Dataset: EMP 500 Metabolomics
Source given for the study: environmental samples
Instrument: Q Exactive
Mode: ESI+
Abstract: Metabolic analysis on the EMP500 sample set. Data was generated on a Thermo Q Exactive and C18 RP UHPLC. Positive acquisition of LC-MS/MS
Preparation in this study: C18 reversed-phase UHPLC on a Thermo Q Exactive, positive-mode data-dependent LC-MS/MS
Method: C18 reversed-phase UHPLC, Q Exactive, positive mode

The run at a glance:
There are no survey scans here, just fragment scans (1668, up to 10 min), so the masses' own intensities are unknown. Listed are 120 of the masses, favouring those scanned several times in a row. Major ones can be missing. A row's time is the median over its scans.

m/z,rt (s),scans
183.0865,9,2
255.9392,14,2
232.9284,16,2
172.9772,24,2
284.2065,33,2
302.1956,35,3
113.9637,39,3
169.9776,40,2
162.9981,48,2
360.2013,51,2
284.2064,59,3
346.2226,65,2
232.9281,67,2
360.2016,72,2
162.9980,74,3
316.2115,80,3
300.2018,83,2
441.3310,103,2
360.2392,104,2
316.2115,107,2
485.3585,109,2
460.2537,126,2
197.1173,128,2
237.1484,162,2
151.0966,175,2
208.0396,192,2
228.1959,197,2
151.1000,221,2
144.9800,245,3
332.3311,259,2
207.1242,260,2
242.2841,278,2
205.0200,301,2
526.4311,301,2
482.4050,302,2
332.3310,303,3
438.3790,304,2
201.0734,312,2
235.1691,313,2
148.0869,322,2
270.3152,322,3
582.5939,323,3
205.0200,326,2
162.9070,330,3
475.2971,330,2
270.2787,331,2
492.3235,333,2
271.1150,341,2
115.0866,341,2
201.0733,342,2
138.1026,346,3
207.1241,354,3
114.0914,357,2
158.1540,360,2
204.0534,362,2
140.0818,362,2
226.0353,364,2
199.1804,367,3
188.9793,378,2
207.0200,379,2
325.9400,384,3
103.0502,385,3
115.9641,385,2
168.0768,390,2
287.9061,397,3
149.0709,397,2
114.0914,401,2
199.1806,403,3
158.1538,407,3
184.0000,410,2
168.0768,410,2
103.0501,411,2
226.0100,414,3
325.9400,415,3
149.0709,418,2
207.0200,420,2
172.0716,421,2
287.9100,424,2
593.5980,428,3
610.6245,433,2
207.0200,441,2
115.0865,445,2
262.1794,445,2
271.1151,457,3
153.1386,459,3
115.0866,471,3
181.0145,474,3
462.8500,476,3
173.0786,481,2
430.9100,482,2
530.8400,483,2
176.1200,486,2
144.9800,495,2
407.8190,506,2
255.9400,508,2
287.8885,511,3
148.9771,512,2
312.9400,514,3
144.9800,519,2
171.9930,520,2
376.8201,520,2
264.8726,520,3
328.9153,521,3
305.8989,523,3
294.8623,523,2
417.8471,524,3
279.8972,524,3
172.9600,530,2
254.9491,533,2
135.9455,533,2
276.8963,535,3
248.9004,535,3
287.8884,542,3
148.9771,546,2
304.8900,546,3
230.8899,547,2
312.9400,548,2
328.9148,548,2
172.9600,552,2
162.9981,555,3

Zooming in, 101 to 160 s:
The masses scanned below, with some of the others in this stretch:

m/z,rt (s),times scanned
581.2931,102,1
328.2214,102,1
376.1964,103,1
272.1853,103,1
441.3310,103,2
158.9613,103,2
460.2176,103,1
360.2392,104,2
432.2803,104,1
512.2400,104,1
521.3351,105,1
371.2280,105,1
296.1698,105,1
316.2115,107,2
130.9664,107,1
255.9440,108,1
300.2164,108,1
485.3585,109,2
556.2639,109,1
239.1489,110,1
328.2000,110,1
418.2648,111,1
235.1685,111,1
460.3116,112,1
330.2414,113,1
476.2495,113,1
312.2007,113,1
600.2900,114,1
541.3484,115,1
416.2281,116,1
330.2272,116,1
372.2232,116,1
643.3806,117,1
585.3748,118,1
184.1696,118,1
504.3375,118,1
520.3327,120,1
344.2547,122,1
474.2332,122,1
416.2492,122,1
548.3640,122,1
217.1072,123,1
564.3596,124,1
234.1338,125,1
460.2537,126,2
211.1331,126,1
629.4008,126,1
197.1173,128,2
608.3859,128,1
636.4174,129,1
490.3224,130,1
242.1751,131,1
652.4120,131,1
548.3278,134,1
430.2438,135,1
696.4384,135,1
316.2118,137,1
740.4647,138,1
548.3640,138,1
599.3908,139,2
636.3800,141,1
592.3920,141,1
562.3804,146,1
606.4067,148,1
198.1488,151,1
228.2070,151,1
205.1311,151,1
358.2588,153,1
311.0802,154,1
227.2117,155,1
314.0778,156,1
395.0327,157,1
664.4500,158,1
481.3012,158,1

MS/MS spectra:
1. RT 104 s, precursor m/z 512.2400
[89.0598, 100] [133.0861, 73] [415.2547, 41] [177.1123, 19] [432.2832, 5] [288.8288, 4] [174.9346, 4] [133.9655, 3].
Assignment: [M+NH4]+ of C18H38O13S, probably O=S(=O)(O)OCCOCCOCCOCCOCCOCCOCCOCCOCCO. Estimated probability 0.71. Likely class: Organic sulfuric acids and derivatives.
Peak formulas, by exact mass:
89.0598 C4H9O2+ (*CCOCCO)
133.0861 C6H13O3+ (*CCOCCOCCO)
177.1123 C8H17O4+ (*CCOCCOCCOCCO)
415.2547 C18H39O10+ (*OCCOCCOCCOCCOCCOCCOCCOCCOCCO)
Structure candidates for C18H38O13S [M+NH4]+, most likely first:
O=S(=O)(O)OCCOCCOCCOCCOCCOCCOCCOCCOCCO 71%
something else 29%

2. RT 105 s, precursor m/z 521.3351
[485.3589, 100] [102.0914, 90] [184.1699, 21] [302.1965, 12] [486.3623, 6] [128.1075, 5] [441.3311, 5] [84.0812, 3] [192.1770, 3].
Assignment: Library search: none. Formula: undetermined. Mass differences fit HCl to 485.3589. Low-mass fragments fit 102.0914 C5H12NO+.

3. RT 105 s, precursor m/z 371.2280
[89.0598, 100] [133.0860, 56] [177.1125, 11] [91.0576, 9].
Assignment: [M+H]+ of C16H34O9, probably Octaethylene glycol, OCCOCCOCCOCCOCCOCCOCCOCCO. Estimated probability 0.73. Likely class: Organooxygen compounds.
Peak formulas, by exact mass:
89.0598 C4H9O2+ (*CCOCCO)
133.0860 C6H13O3+ (*CCOCCOCCO)
177.1125 C8H17O4+ (*CCOCCOCCOCCO)
Structure candidates for C16H34O9 [M+H]+, most likely first:
Octaethylene glycol, OCCOCCOCCOCCOCCOCCOCCOCCO 73%
something else 27%

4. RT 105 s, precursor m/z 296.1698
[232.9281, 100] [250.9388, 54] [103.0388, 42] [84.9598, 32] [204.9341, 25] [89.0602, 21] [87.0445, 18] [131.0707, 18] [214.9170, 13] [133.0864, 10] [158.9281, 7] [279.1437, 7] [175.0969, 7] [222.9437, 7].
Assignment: Best ion formula, uncertain: C12H26NO7+. Some main peaks are unassigned, so the spectrum may be mixed.

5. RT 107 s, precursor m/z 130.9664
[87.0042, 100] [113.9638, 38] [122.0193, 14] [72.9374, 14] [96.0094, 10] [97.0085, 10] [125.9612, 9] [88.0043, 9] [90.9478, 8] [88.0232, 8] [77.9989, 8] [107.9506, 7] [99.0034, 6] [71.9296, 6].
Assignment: Probably not a sample metabolite as such: iron adduct ion, FeC2H5NO2+. Estimated probability 0.97.

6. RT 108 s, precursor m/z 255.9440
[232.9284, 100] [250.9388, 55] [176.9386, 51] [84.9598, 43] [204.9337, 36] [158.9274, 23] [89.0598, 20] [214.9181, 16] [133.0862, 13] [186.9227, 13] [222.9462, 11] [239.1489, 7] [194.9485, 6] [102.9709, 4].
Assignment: Reads as inorganic or metal-containing ion. Estimated probability 0.80.

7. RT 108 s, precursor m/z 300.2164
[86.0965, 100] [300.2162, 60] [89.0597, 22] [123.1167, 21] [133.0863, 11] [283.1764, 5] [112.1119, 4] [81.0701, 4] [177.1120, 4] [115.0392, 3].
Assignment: C16H30NO4+; most likely C16H29NO4 as [M+H]+. No structure assigned. Estimated probability 0.79.
Peak formulas, by exact mass:
86.0965 C5H12N+
123.1167 C9H15+
300.2162 C16H30NO4+ (precursor)
Structure candidates for C16H29NO4 [M+H]+, most likely first:
CCN1C(C)(C)CC(OC(=O)CCC(=O)OC)CC1(C)C 31%
CCN1C(C)(C)CC(OC(=O)CCCC(=O)O)CC1(C)C (in silico) 10%
something else 59%

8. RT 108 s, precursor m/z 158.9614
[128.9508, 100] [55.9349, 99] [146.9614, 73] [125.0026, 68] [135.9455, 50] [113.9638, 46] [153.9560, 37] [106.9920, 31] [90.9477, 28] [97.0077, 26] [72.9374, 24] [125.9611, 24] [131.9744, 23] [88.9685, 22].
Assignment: Reads as salt cluster ion. Estimated probability 0.80.

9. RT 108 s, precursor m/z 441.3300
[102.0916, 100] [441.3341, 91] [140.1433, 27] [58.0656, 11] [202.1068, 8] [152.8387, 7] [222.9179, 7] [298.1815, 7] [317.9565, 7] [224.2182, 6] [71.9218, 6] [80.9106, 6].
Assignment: Best ion formula, uncertain: C24H45N2O5+. Estimated probability 0.71.
Peak formulas, by exact mass:
58.0656 C3H8N+
102.0916 C5H12NO+
140.1433 C9H18N+
202.1068 C9H16NO4+
441.3341 C24H45N2O5+ (precursor)
Structure candidates for C24H44N2O5 [M+H]+, most likely first:
CC1(C)CC(OC(=O)CCCCC(=O)OC2CC(C)(C)N(O)C(C)(C)C2)CC(C)(C)N1 (in silico) 12%
something else 88%

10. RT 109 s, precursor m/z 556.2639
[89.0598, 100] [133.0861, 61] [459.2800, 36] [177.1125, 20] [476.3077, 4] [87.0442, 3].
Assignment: Tentatively O=S(=O)(O)OCCOCCOCCOCCOCCOCCOCCOCCOCCOCCO (C20H42O14S, [M+NH4]+). Estimated probability 0.65. Likely class: Organic sulfuric acids and derivatives.
Peak formulas, by exact mass:
89.0598 C4H9O2+
133.0861 C6H13O3+
177.1125 C8H17O4+
459.2800 C20H43O11+
Structure candidates for C20H42O14S [M+NH4]+, most likely first:
O=S(=O)(O)OCCOCCOCCOCCOCCOCCOCCOCCOCCOCCO 65%
something else 35%

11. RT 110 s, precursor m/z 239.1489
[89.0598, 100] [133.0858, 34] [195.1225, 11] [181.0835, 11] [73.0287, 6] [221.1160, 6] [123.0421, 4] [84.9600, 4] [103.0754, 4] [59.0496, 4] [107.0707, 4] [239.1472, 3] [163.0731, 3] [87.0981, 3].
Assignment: [M+H]+ of C10H22O6, probably pentaethylene glycol, OCCOCCOCCOCCOCCO. Estimated probability 0.87. Likely class: Organooxygen compounds.
Peak formulas, by exact mass:
73.0287 C3H5O2+
89.0598 C4H9O2+ (*CCOCCO)
133.0858 C6H13O3+ (*CCOCCOCCO)
195.1225 C8H19O5+
239.1472 C10H23O6+ (precursor)
Structure candidates for C10H22O6 [M+H]+, most likely first:
pentaethylene glycol, OCCOCCOCCOCCOCCO 87%
something else 13%

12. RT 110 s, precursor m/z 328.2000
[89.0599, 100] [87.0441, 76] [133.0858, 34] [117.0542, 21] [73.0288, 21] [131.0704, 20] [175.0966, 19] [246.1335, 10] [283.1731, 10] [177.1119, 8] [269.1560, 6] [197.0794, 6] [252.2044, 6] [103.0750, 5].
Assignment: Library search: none. Formula: undetermined. Low-mass fragments fit 117.0542 C5H9O3+, 89.0599 C4H9O2+, 87.0441 C4H7O2+, 73.0288 C3H5O2+.

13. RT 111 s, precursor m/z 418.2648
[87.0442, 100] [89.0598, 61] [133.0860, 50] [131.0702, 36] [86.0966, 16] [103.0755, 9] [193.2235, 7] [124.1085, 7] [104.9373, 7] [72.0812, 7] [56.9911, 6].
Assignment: Best ion formula, uncertain: C17H40NO10+. Estimated probability 0.67.
Peak formulas, by exact mass:
87.0442 C4H7O2+
89.0598 C4H9O2+
103.0755 C5H11O2+
131.0702 C6H11O3+
133.0860 C6H13O3+

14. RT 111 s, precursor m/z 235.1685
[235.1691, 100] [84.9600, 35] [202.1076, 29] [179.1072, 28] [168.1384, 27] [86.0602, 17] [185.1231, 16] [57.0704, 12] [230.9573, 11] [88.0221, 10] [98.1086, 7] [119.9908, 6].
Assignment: Best ion formula, uncertain: C15H23O2+. This scan alone may not settle the call.

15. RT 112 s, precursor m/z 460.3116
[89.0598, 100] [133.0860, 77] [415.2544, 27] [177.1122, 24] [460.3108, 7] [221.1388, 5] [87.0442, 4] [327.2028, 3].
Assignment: Tentatively PEG-10EO, CCOCCOCCOCCOCCOCCOCCOCCOCCOCCO (C20H42O10, [M+NH4]+). Estimated probability 0.55. Likely class: Organooxygen compounds.
Peak formulas, by exact mass:
87.0442 C4H7O2+
89.0598 C4H9O2+
133.0860 C6H13O3+
177.1122 C8H17O4+
221.1388 C10H21O5+
415.2544 C18H39O10+
460.3108 C20H46NO10+ (precursor)
Structure candidates for C20H42O10 [M+NH4]+, most likely first:
PEG-10EO, CCOCCOCCOCCOCCOCCOCCOCCOCCOCCO 55%
something else 45%

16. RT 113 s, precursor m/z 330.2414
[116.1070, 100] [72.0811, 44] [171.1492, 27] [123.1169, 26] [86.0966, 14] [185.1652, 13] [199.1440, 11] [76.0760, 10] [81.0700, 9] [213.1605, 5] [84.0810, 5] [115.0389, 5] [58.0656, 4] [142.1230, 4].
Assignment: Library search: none. Tentative formulas, best first: C21H32NO2+ 0.15. Low-mass fragments fit 123.1169 C9H15+, 116.1070 C6H14NO+, 86.0966 C5H12N+, 84.0810 C5H10N+, 81.0700 C6H9+, 76.0760 C3H10NO+, 72.0811 C4H10N+.

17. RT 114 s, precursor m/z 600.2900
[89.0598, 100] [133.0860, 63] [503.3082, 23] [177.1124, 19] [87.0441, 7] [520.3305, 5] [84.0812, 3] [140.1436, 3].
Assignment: Tentatively O=S(=O)(O)OCCOCCOCCOCCOCCOCCOCCOCCOCCOCCOCCO (C22H46O15S, [M+NH4]+). Estimated probability 0.66.
Peak formulas, by exact mass:
87.0441 C4H7O2+
89.0598 C4H9O2+
133.0860 C6H13O3+
177.1124 C8H17O4+
503.3082 C22H47O12+
Structure candidates for C22H46O15S [M+NH4]+, most likely first:
O=S(=O)(O)OCCOCCOCCOCCOCCOCCOCCOCCOCCOCCOCCO 66%
something else 34%

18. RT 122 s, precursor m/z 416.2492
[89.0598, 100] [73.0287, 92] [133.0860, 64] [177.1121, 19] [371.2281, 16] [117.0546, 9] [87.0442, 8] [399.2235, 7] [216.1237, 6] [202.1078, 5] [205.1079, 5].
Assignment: C17H38NO10+; most likely C17H34O10 as [M+NH4]+. No structure assigned. Estimated probability 0.89. Likely class: Carboxylic acids and derivatives.
Peak formulas, by exact mass:
73.0287 C3H5O2+
87.0442 C4H7O2+
89.0598 C4H9O2+
117.0546 C5H9O3+
133.0860 C6H13O3+
177.1121 C8H17O4+
202.1078 C9H16NO4+
205.1079 C9H17O5+
216.1237 C10H18NO4+
371.2281 C16H35O9+
399.2235 C17H35O10+
Structure candidates for C17H34O10 [M+NH4]+, most likely first:
O=COCCOCCOCCOCCOCCOCCOCCOCCO (in silico) 21%
something else 79%

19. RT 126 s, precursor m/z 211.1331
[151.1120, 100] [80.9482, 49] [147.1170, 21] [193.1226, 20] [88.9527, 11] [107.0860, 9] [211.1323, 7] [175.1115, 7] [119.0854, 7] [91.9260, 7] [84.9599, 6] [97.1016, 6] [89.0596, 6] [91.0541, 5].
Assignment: C12H19O3+; most likely C12H18O3 as [M+H]+. No structure assigned. Estimated probability 0.78.
Peak formulas, by exact mass:
91.0541 C7H7+
97.1016 C7H13+
107.0860 C8H11+
119.0854 C9H11+
147.1170 C11H15+
151.1120 C10H15O+
175.1115 C12H15O+
193.1226 C12H17O2+
211.1323 C12H19O3+ (precursor)
Structure candidates for C12H18O3 [M+H]+, most likely first:
Jasmonic acid, CCC=CCC1C(=O)CCC1CC(=O)O 22%
CC1(C)C2CC=C(C(O)CC(=O)O)C1C2 4%
something else 74%

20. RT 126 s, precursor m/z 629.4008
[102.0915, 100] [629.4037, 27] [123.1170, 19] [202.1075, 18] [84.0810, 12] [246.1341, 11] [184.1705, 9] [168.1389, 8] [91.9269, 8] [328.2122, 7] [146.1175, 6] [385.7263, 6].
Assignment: Best ion formula, uncertain: C32H57N2O10+. Estimated probability 0.60.
Peak formulas, by exact mass:
84.0810 C5H10N+
102.0915 C5H12NO+
123.1170 C9H15+
146.1175 C7H16NO2+
168.1389 C10H18NO+
184.1705 C11H22NO+
202.1075 C9H16NO4+
246.1341 C11H20NO5+
328.2122 C17H30NO5+
629.4037 C32H57N2O10+ (precursor)
Structure candidates for C32H56N2O10 [M+H]+, most likely first:
CC1(C)CC(OC(=O)CCC(=O)OCCOC(=O)CCC(=O)OC2CC(C)(C)N(CCO)C(C)(C)C2)CC(C)(C)N1CCO (in silico) 14%
something else 86%

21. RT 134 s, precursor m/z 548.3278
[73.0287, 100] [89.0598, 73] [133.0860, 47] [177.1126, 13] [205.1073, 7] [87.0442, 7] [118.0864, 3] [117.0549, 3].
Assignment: C23H50NO13+; most likely C23H46O13 as [M+NH4]+. No structure assigned. Estimated probability 0.88. Likely class: Carboxylic acids and derivatives.
Peak formulas, by exact mass:
73.0287 C3H5O2+
87.0442 C4H7O2+
89.0598 C4H9O2+
133.0860 C6H13O3+
177.1126 C8H17O4+
205.1073 C9H17O5+
Structure candidates for C23H46O13 [M+NH4]+, most likely first:
O=COCCOCCOCCOCCOCCOCCOCCOCCOCCOCCOCCO (in silico) 20%
something else 80%

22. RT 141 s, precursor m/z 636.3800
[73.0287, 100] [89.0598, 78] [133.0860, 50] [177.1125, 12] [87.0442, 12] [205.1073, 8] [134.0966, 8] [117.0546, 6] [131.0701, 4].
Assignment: C27H58NO15+; most likely C27H54O15 as [M+NH4]+. No structure assigned. Estimated probability 0.98. Likely class: Carboxylic acids and derivatives.
Peak formulas, by exact mass:
73.0287 C3H5O2+
87.0442 C4H7O2+
89.0598 C4H9O2+
117.0546 C5H9O3+
131.0701 C6H11O3+
133.0860 C6H13O3+
177.1125 C8H17O4+
205.1073 C9H17O5+
Structure candidates for C27H54O15 [M+NH4]+, most likely first:
O=C(O)CCOCCOCCOCCOCCOCCOCCOCCOCCOCCOCCOCCOCCO 16%
O=COCCOCCOCCOCCOCCOCCOCCOCCOCCOCCOCCOCCOCCO (in silico) 11%
COC(=O)COCCOCCOCCOCCOCCOCCOCCOCCOCCOCCOCCOCCO 7%
something else 66%

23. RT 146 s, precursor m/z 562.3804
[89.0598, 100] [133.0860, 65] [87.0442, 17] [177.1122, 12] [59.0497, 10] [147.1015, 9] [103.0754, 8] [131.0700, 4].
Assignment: C25H56NO12+; most likely C25H52O12 as [M+NH4]+. No structure assigned. Estimated probability 0.99. Likely class: Organooxygen compounds.
Peak formulas, by exact mass:
59.0497 C3H7O+
87.0442 C4H7O2+
89.0598 C4H9O2+
103.0754 C5H11O2+
131.0700 C6H11O3+
133.0860 C6H13O3+
147.1015 C7H15O3+
177.1122 C8H17O4+
Structure candidates for C25H52O12 [M+NH4]+, most likely first:
CC(C)OCCOCCOCCOCCOCCOCCOCCOCCOCCOCCOCCO 6%
CCOCCOCCOCCOCCOCCOCCOCCOCCOCCOCCOCCOC 5%
CC(COCCOCCOCCOCCOCCO)OCC(C)OCC(C)OCCOCCOCCO (in silico) 4%
something else 85%

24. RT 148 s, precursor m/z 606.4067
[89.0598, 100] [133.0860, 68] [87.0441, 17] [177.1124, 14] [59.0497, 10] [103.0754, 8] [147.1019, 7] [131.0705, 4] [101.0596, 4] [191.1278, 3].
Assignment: C27H60NO13+; most likely C27H56O13 as [M+NH4]+. No structure assigned. Estimated probability 0.99. Likely class: Organooxygen compounds.
Peak formulas, by exact mass:
59.0497 C3H7O+
87.0441 C4H7O2+
89.0598 C4H9O2+
103.0754 C5H11O2+
133.0860 C6H13O3+
147.1019 C7H15O3+
177.1124 C8H17O4+

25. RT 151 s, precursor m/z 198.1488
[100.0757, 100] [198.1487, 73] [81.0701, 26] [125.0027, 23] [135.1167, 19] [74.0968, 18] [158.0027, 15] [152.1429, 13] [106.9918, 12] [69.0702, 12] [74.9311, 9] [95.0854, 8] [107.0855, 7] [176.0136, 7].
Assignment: The ion is C11H20NO2+. Estimated probability 0.95.
Peak formulas, by exact mass:
69.0702 C5H9+
74.0968 C4H12N+
81.0701 C6H9+
95.0854 C7H11+
100.0757 C5H10NO+
107.0855 C8H11+
135.1167 C10H15+
152.1429 C10H18N+
198.1487 C11H20NO2+ (precursor)

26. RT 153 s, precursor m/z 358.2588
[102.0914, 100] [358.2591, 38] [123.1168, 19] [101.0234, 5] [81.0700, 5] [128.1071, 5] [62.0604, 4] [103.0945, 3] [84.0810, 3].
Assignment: Best ion formula, uncertain: C19H36NO5+. Estimated probability 0.61.
Peak formulas, by exact mass:
62.0604 C2H8NO+
81.0700 C6H9+
101.0234 C4H5O3+
102.0914 C5H12NO+
123.1168 C9H15+
128.1071 C7H14NO+
358.2591 C19H36NO5+ (precursor)
Structure candidates for C19H35NO5 [M+H]+, most likely first:
CCCCOC(=O)CCC(=O)OC1CC(C)(C)N(CCO)C(C)(C)C1 (in silico) 12%
something else 88%

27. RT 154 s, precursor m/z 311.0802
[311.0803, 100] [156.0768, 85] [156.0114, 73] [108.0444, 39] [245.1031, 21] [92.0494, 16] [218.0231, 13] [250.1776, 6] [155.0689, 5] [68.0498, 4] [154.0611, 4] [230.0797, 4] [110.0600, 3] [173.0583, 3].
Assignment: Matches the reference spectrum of Sulfadimethoxine. Formula C12H14N4O4S, ion [M+H]+, structure c1c(NS(=O)(=O)c2ccc(N)cc2)nc(OC)nc1OC. Alternative with the same formula: Sulfadoxine (COc1ncnc(NS(=O)(=O)c2ccc(N)cc2)c1OC). Belongs to Benzenoids > Benzene and substituted derivatives.
Peak formulas, by exact mass:
92.0494 C6H6N+
108.0444 C6H6NO+
110.0600 C6H8NO+
154.0611 C6H8N3O2+
156.0114 C6H6NO2S+
156.0768 C6H10N3O2+
218.0231 C6H8N3O4S+
245.1031 C12H13N4O2+
311.0803 C12H15N4O4S+ (precursor)

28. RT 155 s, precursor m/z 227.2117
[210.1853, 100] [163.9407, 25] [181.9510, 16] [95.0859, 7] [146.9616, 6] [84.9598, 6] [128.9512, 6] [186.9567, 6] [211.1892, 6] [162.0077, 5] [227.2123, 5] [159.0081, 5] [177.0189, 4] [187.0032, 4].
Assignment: The ion is C13H27N2O+. Estimated probability 0.95.
Peak formulas, by exact mass:
95.0859 C7H11+
210.1853 C13H24NO+
227.2123 C13H27N2O+ (precursor)

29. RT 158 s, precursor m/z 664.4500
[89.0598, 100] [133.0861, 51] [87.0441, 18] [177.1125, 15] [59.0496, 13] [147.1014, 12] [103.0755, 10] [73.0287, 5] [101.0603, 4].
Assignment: C30H66NO14+; most likely C30H62O14 as [M+NH4]+. No structure assigned. Estimated probability 0.97. Likely class: Organooxygen compounds.
Peak formulas, by exact mass:
59.0496 C3H7O+
73.0287 C3H5O2+
87.0441 C4H7O2+
89.0598 C4H9O2+
103.0755 C5H11O2+
133.0861 C6H13O3+
147.1014 C7H15O3+
177.1125 C8H17O4+

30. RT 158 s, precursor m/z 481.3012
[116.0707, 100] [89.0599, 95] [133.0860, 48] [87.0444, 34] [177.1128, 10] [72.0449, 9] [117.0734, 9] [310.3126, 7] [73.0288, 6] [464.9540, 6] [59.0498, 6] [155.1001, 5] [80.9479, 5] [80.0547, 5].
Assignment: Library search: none. Formula: undetermined. Low-mass fragments fit 133.0860 C6H13O3+, 116.0707 C5H10NO2+, 89.0599 C4H9O2+, 87.0444 C4H7O2+, 73.0288 C3H5O2+, 72.0449 C3H6NO+, 59.0498 C3H7O+.

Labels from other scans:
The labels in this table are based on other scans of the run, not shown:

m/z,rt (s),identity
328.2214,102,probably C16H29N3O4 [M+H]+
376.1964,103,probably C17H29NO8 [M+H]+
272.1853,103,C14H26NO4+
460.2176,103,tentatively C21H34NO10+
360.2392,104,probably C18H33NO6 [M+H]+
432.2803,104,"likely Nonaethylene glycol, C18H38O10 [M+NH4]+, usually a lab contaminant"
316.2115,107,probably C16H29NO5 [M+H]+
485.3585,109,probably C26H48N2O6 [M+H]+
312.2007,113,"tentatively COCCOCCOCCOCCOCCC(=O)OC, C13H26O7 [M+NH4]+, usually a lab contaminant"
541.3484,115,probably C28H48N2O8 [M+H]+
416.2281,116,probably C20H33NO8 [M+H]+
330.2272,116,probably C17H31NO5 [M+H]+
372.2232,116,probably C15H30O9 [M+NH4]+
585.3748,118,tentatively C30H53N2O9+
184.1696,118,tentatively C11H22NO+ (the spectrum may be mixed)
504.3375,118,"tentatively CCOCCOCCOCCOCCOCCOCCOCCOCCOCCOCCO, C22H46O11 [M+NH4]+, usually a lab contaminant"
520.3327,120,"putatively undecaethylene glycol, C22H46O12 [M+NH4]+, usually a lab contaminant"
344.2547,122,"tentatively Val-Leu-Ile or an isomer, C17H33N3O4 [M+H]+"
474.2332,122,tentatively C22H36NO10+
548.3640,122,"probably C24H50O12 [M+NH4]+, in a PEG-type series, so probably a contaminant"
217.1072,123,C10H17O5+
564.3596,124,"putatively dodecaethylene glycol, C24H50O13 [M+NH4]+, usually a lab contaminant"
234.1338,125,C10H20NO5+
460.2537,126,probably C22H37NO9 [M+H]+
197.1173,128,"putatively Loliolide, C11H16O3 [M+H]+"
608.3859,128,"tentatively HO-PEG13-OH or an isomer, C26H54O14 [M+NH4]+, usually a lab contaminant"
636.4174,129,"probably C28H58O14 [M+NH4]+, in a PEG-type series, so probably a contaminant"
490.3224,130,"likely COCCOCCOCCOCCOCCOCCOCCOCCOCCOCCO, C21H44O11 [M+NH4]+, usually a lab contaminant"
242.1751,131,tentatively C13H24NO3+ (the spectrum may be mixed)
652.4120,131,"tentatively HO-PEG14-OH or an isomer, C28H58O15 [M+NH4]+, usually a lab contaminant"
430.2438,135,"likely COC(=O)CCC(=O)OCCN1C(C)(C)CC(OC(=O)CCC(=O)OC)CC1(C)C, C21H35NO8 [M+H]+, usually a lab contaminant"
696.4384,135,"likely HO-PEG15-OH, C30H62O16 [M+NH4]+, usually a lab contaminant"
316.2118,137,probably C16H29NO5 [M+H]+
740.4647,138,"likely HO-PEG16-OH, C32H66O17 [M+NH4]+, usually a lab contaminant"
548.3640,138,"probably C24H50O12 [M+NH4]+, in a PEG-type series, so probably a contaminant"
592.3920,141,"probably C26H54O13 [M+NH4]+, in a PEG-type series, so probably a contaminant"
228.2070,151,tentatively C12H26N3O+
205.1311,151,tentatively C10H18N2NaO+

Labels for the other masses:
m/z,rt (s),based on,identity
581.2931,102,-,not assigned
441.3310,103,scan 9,tentatively C24H45N2O5+
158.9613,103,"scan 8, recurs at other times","probably a salt cluster ion (perhaps background, or a peak's tail)"
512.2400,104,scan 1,"likely O=S(=O)(O)OCCOCCOCCOCCOCCOCCOCCOCCOCCO, C18H38O13S [M+NH4]+, usually a lab contaminant"
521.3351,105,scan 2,not assigned
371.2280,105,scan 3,"likely Octaethylene glycol, C16H34O9 [M+H]+, usually a lab contaminant"
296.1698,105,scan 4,tentatively C12H26NO7+ (the spectrum may be mixed)
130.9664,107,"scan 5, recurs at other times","probably an iron adduct ion (perhaps background, or a peak's tail)"
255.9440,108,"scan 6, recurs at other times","probably an inorganic or metal-containing ion (perhaps background, or a peak's tail)"
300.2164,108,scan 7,probably C16H29NO4 [M+H]+
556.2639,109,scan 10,"tentatively O=S(=O)(O)OCCOCCOCCOCCOCCOCCOCCOCCOCCOCCO, C20H42O14S [M+NH4]+, usually a lab contaminant"
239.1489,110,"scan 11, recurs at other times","likely pentaethylene glycol, C10H22O6 [M+H]+, usually a lab contaminant (perhaps background, or a peak's tail)"
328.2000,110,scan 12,not assigned
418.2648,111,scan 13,tentatively C17H40NO10+
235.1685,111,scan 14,tentatively C15H23O2+
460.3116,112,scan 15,"tentatively PEG-10EO, C20H42O10 [M+NH4]+, usually a lab contaminant"
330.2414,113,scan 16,not assigned
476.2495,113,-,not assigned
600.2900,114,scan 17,"tentatively O=S(=O)(O)OCCOCCOCCOCCOCCOCCOCCOCCOCCOCCOCCO, C22H46O15S [M+NH4]+, usually a lab contaminant"
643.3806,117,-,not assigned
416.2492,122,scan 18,probably C17H34O10 [M+NH4]+
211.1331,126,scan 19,probably C12H18O3 [M+H]+
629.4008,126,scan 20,tentatively C32H57N2O10+
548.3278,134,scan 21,probably C23H46O13 [M+NH4]+
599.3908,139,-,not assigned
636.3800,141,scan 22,probably C27H54O15 [M+NH4]+
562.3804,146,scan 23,probably C25H52O12 [M+NH4]+
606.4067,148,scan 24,probably C27H56O13 [M+NH4]+
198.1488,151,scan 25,C11H20NO2+
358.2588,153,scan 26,tentatively C19H36NO5+
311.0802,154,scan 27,"putatively Sulfadimethoxine or an isomer, C12H14N4O4S [M+H]+, often an added standard"
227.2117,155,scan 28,C13H27N2O+
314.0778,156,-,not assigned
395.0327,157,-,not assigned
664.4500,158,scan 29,probably C30H62O14 [M+NH4]+
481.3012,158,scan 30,not assigned